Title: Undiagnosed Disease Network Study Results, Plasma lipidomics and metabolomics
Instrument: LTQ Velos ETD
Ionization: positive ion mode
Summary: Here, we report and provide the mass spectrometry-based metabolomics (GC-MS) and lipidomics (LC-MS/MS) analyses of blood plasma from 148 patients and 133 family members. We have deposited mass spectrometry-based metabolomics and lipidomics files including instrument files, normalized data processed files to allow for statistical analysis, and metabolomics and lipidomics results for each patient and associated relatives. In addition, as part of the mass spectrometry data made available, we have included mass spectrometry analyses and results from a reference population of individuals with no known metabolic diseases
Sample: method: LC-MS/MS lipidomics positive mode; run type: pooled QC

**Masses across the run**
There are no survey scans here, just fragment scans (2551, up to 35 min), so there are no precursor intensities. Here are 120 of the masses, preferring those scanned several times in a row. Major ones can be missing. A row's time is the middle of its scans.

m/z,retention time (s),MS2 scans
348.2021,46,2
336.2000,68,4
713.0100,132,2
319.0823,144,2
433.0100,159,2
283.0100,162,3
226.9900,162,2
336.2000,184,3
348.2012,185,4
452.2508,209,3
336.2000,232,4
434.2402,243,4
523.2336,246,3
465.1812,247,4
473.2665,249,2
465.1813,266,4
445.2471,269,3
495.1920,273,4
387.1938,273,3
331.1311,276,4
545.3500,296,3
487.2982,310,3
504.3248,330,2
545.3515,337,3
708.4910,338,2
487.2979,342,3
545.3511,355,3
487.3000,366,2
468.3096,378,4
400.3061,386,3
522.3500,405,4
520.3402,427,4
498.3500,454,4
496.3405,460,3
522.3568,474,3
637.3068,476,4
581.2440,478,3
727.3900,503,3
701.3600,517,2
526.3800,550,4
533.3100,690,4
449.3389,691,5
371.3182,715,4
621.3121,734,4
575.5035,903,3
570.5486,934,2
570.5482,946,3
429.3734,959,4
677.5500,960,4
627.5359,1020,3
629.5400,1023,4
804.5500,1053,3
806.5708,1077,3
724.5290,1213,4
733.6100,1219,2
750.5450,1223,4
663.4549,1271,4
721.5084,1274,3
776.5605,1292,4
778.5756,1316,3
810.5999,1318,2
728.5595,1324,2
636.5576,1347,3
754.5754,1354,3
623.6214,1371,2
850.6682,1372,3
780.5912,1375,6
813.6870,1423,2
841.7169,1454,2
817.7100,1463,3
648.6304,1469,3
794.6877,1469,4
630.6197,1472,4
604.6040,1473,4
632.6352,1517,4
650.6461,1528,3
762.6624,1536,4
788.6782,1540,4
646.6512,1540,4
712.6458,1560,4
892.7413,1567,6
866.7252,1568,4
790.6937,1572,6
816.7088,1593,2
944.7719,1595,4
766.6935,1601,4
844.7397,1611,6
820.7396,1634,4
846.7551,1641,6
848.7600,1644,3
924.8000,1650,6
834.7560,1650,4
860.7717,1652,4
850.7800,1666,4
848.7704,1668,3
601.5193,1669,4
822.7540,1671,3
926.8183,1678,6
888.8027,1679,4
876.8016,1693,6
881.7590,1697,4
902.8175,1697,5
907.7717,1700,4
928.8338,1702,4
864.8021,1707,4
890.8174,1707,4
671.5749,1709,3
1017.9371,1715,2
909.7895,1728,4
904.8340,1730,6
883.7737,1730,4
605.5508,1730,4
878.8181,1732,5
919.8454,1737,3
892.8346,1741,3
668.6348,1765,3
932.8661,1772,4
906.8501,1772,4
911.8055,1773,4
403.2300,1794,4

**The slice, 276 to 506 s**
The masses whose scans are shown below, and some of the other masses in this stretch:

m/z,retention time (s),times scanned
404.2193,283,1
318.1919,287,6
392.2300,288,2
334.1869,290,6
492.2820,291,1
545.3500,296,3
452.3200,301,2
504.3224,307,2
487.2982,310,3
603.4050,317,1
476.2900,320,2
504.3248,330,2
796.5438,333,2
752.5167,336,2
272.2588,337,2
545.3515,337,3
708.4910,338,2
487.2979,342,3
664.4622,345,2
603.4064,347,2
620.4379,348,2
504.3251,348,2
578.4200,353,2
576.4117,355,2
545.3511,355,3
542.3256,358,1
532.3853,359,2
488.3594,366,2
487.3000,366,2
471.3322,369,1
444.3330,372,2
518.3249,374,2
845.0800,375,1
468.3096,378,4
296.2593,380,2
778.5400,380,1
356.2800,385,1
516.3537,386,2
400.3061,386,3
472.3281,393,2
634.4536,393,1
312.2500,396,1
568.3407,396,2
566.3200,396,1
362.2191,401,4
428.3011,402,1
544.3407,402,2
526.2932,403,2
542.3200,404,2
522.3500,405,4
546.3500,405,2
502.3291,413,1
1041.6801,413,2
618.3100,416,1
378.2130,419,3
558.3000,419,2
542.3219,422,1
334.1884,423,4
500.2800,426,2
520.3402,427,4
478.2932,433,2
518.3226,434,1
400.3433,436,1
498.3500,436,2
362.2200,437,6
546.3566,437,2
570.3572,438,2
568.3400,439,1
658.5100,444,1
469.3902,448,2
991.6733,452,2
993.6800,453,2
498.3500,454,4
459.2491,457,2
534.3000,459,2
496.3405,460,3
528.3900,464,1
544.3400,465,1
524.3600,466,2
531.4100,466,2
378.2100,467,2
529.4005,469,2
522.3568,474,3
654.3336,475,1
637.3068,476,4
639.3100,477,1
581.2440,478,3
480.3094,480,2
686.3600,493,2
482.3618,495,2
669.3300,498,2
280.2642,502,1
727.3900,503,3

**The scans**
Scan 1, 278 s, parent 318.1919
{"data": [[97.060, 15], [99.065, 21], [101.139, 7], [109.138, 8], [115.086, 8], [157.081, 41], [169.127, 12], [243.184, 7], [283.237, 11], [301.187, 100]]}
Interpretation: The ion is C15H28NO6+. This scan alone may not settle the call.

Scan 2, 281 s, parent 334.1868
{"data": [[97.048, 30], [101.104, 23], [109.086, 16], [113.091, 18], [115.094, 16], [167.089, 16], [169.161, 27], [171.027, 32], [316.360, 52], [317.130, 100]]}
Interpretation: The ion is C15H28NO7+. This scan alone may not settle the call. Some main peaks are unassigned, so the spectrum may be mixed.

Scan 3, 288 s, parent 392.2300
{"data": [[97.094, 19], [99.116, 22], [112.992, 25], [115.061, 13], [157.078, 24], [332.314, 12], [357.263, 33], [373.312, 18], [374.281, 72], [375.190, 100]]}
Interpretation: Ion formula probably C18H34NO8+. This scan alone may not settle the call.

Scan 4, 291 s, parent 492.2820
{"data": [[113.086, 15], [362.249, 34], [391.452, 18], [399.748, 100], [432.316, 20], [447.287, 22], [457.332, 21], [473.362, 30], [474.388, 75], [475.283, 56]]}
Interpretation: Ion formula probably C23H42NO10+. This scan alone may not settle the call. Some main peaks are unassigned, so the spectrum may be mixed.

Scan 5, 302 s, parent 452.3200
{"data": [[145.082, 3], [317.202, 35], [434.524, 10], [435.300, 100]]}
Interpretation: The ion is C22H46NO8+. This scan alone may not settle the call. Some main peaks are unassigned, so the spectrum may be mixed.

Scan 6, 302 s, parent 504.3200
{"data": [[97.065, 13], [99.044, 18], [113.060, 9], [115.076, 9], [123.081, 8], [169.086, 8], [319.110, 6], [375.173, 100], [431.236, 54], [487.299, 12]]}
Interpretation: Small ions: 123.081 C8H11O+, 115.076 C6H11O2+, 113.060 C6H9O2+, 99.044 C5H7O2+, 97.065 C6H9O+. Formula: undetermined. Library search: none.

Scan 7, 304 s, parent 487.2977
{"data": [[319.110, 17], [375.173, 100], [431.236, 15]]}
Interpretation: Precursor loses C4H8 to 431.236. Assigned product ions: 375.173 C21H28O4P+, 319.110 C17H20O4P+. [M+H]+ of C29H43O4P; best candidate, uncertain: CC(C)(C)c1cc2c(c(C(C)(C)C)c1)OP(=O)(O)Oc1c(cc(C(C)(C)C)cc1C(C)(C)C)C2. (p = 0.54).
Candidates for C29H43O4P [M+H]+, with the chance of each: CC(C)(C)c1cc2c(c(C(C)(C)C)c1)OP(=O)(O)Oc1c(cc(C(C)(C)C)cc1C(C)(C)C)C2 (54%); CC(C)(C)c1ccc2c(C(C)(C)C)c1Cc1c(C(C)(C)C)ccc(c1C(C)(C)C)OP(=O)(O)O2 (4%); COP1(=O)Oc2c(cc(C(C)(C)C)cc2C(C)(C)C)-c2cc(C(C)(C)C)cc(C(C)(C)C)c2O1 (4%); CC(C)(C)c1cc2c(c(C(C)(C)C)c1)Cc1c(cc(C(C)(C)C)cc1C(C)(C)C)OP(=O)(O)O2 (4%); something else (34%)

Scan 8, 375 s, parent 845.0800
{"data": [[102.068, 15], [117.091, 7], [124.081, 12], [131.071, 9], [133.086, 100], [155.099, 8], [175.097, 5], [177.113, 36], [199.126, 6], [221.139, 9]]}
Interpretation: Small ions: 133.086 C6H13O3+, 131.071 C6H11O3+, 117.091 C6H13O2+. Formula: undetermined. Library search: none.

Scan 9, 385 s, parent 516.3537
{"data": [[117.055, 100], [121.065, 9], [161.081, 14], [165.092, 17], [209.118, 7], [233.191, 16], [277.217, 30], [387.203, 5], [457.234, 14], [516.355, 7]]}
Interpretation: Assigned ions: 277.217 C18H29O2+, 233.191 C16H25O+, 165.092 C10H13O2+, 161.081 C7H13O4+, 121.065 C8H9O+, 117.055 C5H9O3+. Ion C27H50NO8+, likely [M+NH4]+ of C27H46O8; structure open. (p = 0.98). Likely class: Benzene and substituted derivatives.
Candidates for C27H46O8 [M+NH4]+, with the chance of each: COC(=O)COCCOCCOCCOCCOCCOc1ccc(C(C)(C)CC(C)(C)C)cc1 (in silico) (23%); something else (77%)

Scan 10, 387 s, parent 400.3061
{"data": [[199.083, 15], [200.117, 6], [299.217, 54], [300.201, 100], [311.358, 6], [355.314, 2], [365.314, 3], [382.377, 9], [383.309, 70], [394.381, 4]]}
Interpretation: Ion formula probably C22H42NO5+. This scan alone may not settle the call. Some main peaks are unassigned, so the spectrum may be mixed.

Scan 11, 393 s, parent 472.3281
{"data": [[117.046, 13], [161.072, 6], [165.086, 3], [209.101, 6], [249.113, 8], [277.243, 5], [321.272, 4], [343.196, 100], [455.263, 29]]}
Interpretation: The ion is C25H46NO7+. This scan alone may not settle the call.

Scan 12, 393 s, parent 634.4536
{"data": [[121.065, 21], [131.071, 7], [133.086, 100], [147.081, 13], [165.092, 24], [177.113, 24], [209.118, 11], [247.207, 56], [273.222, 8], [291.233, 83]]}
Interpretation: Peaks explained: 291.233 C19H31O2+, 247.207 C17H27O+, 133.086 C6H13O3+. [M+NH4]+ of C33H60O10; best candidate, uncertain: Nonoxynol-9, CCCCCCCCCc1ccc(OCCOCCOCCOCCOCCOCCOCCOCCOCCO)cc1. (p = 0.52).
Candidates for C33H60O10 [M+NH4]+, with the chance of each: Nonoxynol-9, CCCCCCCCCc1ccc(OCCOCCOCCOCCOCCOCCOCCOCCOCCO)cc1 (52%); CCC(C)CCC(CC)c1ccc(OCCOCCOCCOCCOCCOCCOCCOCCOCCO)cc1 (7%); CCC(C)CC(C)(CC)c1ccc(OCCOCCOCCOCCOCCOCCOCCOCCOCCO)cc1 (6%); CCCCCCC(C)(C)c1ccc(OCCOCCOCCOCCOCCOCCOCCOCCOCCO)cc1 (5%); something else (30%)

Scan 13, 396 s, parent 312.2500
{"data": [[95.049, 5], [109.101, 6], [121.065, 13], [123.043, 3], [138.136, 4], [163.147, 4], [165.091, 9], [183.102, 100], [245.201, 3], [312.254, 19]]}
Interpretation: Small ions: 109.101 C8H13+. Formula: undetermined. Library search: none.

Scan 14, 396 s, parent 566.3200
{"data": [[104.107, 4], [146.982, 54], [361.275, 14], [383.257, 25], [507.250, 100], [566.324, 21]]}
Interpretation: Assigned product ions: 507.250 C25H41NaO7P+, 361.275 C23H37O3+, 146.982 C2H5NaO4P+, 104.107 C5H14NO+. Probably LPC 20:4, C28H50NO7P, as [M+Na]+. (p = 0.85)

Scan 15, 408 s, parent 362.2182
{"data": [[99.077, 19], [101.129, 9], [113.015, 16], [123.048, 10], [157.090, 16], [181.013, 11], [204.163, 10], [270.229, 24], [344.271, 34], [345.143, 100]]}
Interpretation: The ion is C17H32NO7+. This scan alone may not settle the call.

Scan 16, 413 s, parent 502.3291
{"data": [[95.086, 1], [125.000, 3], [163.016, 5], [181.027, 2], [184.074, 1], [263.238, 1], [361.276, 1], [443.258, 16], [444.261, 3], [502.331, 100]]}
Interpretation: Assigned product ions: 443.258 C23H40O6P+, 181.027 C5H10O5P+, 163.016 C5H8O4P+, 125.000 C2H6O4P+. Ion formula probably C26H49NO6P+. (p = 0.88)

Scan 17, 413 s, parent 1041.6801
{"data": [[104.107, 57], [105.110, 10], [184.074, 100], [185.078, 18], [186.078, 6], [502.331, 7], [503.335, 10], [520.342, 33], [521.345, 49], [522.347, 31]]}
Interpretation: Ion formula probably C52H101N2O14P2+. What was isolated is the M+2 isotope of that ion. (p = 0.75)

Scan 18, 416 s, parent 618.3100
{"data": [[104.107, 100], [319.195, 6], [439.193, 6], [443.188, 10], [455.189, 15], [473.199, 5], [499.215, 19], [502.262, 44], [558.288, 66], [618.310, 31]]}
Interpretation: Precursor loses C2H4O2 to 558.288. Small ions: 104.107 C5H14NO+. Formula: undetermined. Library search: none.

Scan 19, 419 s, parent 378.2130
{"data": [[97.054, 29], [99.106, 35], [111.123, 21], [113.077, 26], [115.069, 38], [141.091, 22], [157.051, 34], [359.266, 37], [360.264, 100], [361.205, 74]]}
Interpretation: Ion formula probably C17H32NO8+. This scan alone may not settle the call.

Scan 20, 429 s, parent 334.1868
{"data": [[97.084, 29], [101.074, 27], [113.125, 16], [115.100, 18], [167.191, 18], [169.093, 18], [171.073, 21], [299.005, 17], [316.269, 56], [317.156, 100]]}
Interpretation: The ion is C15H28NO7+. This scan alone may not settle the call.

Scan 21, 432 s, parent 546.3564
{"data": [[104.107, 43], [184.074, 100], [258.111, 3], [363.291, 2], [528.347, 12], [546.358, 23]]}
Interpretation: Peaks explained: 528.347 C28H51NO6P+, 184.074 C5H15NO4P+, 104.107 C5H14NO+. Level 3: LPC 20:3 | C28H52NO7P | [M+H]+. Double-bond position and branching are not determined.

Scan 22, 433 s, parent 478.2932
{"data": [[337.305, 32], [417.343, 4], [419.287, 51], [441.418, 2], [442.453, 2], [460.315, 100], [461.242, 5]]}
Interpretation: The ion is C23H45NO7P+. This scan alone may not settle the call.

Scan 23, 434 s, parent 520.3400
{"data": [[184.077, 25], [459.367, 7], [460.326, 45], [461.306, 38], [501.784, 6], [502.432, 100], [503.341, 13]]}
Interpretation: Ion formula probably C26H51NO7P+. This scan alone may not settle the call.

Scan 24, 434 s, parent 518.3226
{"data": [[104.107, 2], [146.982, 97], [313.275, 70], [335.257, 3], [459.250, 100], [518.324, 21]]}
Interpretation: Precursor loses C3H9N to 459.250. Fragment formulas: 459.250 C21H41NaO7P+, 313.275 C19H37O3+, 146.982 C2H5NaO4P+. A weak lead: LPC 16:0, C24H50NO7P, [M+Na]+. (p = 0.64)

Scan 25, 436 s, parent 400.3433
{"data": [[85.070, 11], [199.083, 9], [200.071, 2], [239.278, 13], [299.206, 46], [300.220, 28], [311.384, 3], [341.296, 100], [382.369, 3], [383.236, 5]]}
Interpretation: The ion is C23H46NO4+. This scan alone may not settle the call.

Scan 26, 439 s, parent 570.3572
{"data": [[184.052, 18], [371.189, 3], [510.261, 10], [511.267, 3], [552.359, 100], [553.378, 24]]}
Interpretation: The ion is C30H53NO7P+. This scan alone may not settle the call. Some main peaks are unassigned, so the spectrum may be mixed.

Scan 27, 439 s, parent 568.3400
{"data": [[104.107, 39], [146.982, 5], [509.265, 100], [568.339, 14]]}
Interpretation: Appears at about the same time as scan 21, and together they fit one molecule, C28H52NO7P, as [M+H]+ there and [M+Na]+ here. So this ion is probably C28H52NNaO7P+.

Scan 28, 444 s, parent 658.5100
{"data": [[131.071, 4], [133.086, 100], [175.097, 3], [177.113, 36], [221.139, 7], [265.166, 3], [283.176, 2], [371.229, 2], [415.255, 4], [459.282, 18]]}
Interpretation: Assigned product ions: 459.282 C20H43O11+, 177.113 C8H17O4+, 133.086 C6H13O3+. Ion C33H72NO11+, likely [M+NH4]+ of C33H68O11; structure open. (p = 0.88).
Candidates for C33H68O11 [M+NH4]+, with the chance of each: CCCCCCCCCCCC(C)OCCOCCOCCOCCOCCOCCOCCOCCOCCOCCO (13%); C13-Alcohol-10-ethoxylate, CCCCCCCCCCCCCOCCOCCOCCOCCOCCOCCOCCOCCOCCOCCO (11%); something else (76%)

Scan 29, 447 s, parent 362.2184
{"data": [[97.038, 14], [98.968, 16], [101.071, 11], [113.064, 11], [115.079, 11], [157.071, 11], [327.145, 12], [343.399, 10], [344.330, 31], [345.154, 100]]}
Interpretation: The ion is C17H32NO7+. This scan alone may not settle the call.

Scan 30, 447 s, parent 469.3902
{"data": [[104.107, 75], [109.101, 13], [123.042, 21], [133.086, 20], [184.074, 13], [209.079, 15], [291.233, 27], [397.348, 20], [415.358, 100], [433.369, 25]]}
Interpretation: Precursor loses 2 H2O to 433.369, 3 H2O to 415.358. Fragments: 433.369 C28H49O3+, 415.358 C28H47O2+, 397.348 C28H45O+, 109.101 C8H13+. Ion formula probably C28H53O5+. (p = 0.53)

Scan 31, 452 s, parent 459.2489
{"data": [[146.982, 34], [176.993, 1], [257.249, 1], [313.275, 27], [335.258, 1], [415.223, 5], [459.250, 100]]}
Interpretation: [M+Na]+ of C21H41O7P; a weak lead is C=COP(=O)(O)OCC(O)COC(=O)CCCCCCCCCCCCCCC or something close to it. (p = 0.51).
Candidates for C21H41O7P [M+Na]+, with the chance of each: C=COP(=O)(O)OCC(O)COC(=O)CCCCCCCCCCCCCCC (25%); CCCCCCCCCCCCCCCC(=O)OCC(O)COP1(=O)OCCO1 (in silico) (10%); something else (65%)

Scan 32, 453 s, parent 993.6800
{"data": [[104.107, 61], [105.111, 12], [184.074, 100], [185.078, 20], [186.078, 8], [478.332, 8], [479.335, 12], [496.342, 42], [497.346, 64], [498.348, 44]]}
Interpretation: Ion formula probably C48H101N2O14P2+. What was isolated is the M+2 isotope of that ion. (p = 0.77)

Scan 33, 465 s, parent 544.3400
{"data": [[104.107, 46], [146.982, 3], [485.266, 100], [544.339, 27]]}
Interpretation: Precursor loses C3H9N to 485.266. Probably LPC 18:1, C26H52NO7P, as [M+Na]+. Another ion of the same compound would help confirm this. (p = 0.89)

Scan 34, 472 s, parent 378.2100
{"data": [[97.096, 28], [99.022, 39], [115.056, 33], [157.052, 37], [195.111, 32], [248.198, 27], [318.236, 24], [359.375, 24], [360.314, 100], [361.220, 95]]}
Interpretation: Formula: undetermined. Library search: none.

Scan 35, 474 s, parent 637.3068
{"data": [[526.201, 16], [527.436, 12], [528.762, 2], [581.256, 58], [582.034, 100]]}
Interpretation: Ion formula probably C33H51O8P2+. Another ion of the same compound would help confirm this. Some main peaks are unassigned, so the spectrum may be mixed.

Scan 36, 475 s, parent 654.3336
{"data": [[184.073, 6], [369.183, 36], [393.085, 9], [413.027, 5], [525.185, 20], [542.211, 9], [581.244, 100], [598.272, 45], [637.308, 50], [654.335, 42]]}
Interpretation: Precursor loses NH3 to 637.308, C4H8 to 598.272. Ion formula probably C33H54NO8P2+. This scan alone may not settle the call. (p = 0.79)

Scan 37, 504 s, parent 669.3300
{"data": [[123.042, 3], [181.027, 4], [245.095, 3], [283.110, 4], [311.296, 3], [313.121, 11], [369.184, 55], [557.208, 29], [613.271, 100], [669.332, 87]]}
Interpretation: Assigned product ions: 613.271 C32H34FN8O4+, 557.208 C28H26FN8O4+. Level 4: C36H42FN8O4+.

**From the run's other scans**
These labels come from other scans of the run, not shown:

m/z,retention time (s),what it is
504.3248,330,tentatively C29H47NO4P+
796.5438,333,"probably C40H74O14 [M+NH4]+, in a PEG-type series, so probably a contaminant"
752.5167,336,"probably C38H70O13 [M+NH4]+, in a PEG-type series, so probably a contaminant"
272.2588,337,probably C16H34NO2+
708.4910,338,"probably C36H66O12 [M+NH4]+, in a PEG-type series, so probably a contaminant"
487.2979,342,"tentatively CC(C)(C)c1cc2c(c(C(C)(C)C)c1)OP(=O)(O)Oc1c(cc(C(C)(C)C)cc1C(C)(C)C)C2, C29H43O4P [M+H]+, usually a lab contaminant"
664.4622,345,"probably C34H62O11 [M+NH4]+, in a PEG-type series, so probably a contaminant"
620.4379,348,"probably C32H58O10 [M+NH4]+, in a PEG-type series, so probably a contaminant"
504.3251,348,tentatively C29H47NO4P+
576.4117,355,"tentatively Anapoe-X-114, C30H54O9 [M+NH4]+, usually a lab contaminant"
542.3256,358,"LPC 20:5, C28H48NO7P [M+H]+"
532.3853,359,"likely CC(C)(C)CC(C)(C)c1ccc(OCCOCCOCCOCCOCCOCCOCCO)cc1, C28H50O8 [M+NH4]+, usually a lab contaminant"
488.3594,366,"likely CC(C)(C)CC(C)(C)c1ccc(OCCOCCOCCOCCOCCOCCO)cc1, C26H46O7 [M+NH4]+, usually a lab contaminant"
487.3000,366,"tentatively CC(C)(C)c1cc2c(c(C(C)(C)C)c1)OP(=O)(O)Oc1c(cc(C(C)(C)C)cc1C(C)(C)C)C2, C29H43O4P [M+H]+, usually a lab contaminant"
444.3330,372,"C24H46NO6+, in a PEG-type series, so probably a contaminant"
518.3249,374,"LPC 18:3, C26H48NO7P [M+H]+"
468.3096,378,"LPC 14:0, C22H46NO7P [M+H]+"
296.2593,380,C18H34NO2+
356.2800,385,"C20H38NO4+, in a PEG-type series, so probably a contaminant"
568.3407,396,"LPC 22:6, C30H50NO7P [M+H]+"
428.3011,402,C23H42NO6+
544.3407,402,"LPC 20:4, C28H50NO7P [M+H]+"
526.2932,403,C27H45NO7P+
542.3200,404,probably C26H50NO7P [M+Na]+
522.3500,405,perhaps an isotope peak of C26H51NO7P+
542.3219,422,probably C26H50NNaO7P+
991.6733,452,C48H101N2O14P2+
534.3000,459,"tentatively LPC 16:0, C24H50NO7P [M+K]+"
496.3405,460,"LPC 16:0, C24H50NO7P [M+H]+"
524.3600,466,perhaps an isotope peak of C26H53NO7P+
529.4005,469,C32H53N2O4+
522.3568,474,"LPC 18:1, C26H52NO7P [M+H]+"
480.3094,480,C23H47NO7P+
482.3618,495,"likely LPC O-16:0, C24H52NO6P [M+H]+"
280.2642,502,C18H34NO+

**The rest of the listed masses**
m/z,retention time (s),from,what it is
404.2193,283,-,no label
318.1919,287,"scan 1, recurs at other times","probably C15H28NO6+ (perhaps background, or a peak's tail)"
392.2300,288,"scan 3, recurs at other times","tentatively C18H34NO8+ (perhaps background, or a peak's tail)"
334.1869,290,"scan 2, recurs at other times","probably C15H28NO7+ (the spectrum may be mixed) (perhaps background, or a peak's tail)"
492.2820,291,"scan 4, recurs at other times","tentatively C23H42NO10+ (the spectrum may be mixed) (perhaps background, or a peak's tail)"
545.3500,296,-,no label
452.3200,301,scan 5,probably C22H46NO8+ (the spectrum may be mixed)
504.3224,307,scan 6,no label
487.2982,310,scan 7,"tentatively CC(C)(C)c1cc2c(c(C(C)(C)C)c1)OP(=O)(O)Oc1c(cc(C(C)(C)C)cc1C(C)(C)C)C2, C29H43O4P [M+H]+, usually a lab contaminant"
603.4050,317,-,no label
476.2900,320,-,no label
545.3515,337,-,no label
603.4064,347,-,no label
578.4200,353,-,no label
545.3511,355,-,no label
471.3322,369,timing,"probably [M+H]+ of the molecule that gives 488.3594 (C26H46O7), usually a lab contaminant"
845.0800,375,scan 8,no label
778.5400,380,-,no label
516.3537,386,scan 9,probably C27H46O8 [M+NH4]+
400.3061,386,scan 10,"tentatively C22H42NO5+ (the spectrum may be mixed), in a PEG-type series, so probably a contaminant"
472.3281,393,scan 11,probably C25H46NO7+
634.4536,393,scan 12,"tentatively Nonoxynol-9, C33H60O10 [M+NH4]+, usually a lab contaminant"
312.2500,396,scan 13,no label
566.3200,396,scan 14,"likely LPC 20:4, C28H50NO7P [M+Na]+"
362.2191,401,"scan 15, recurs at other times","probably C17H32NO7+ (perhaps background, or a peak's tail)"
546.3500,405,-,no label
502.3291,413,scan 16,tentatively C26H49NO6P+
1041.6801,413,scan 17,perhaps an isotope peak of C52H101N2O14P2+
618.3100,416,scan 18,no label
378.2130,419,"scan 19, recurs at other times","tentatively C17H32NO8+ (perhaps background, or a peak's tail)"
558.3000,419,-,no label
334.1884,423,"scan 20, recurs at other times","probably C15H28NO7+ (perhaps background, or a peak's tail)"
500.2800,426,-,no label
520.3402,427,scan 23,tentatively C26H51NO7P+
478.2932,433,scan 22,probably C23H45NO7P+
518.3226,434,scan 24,"tentatively LPC 16:0, C24H50NO7P [M+Na]+"
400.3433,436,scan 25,probably C23H46NO4+
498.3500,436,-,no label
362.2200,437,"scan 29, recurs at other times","probably C17H32NO7+ (perhaps background, or a peak's tail)"
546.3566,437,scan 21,"LPC 20:3, C28H52NO7P [M+H]+"
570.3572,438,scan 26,probably C30H53NO7P+ (the spectrum may be mixed)
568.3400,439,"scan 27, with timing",probably [M+Na]+ of the molecule that gives 546.3566 (LPC 20:3)
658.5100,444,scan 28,probably C33H68O11 [M+NH4]+
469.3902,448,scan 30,tentatively C28H53O5+
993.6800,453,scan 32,perhaps an isotope peak of C48H101N2O14P2+
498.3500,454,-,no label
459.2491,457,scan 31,"tentatively C=COP(=O)(O)OCC(O)COC(=O)CCCCCCCCCCCCCCC or an isomer, C21H41O7P [M+Na]+"
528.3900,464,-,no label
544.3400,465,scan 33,"likely LPC 18:1, C26H52NO7P [M+Na]+"
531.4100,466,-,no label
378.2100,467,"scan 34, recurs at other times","no label (perhaps background, or a peak's tail)"
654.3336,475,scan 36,tentatively C33H54NO8P2+
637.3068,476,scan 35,tentatively C33H51O8P2+ (the spectrum may be mixed)
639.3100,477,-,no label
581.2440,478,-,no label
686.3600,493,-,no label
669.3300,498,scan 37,C36H42FN8O4+
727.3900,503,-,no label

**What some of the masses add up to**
- At 366 s, 2 masses probably come from one molecule, likely CC(C)(C)CC(C)(C)c1ccc(OCCOCCOCCOCCOCCOCCO)cc1 (C26H46O7), usually a lab contaminant: 488.3594 [M+NH4]+ and 471.3322 [M+H]+.
- At 437 s, 2 masses probably come from one molecule, LPC 20:3 (C28H52NO7P): 546.3566 [M+H]+ and 568.3400 [M+Na]+.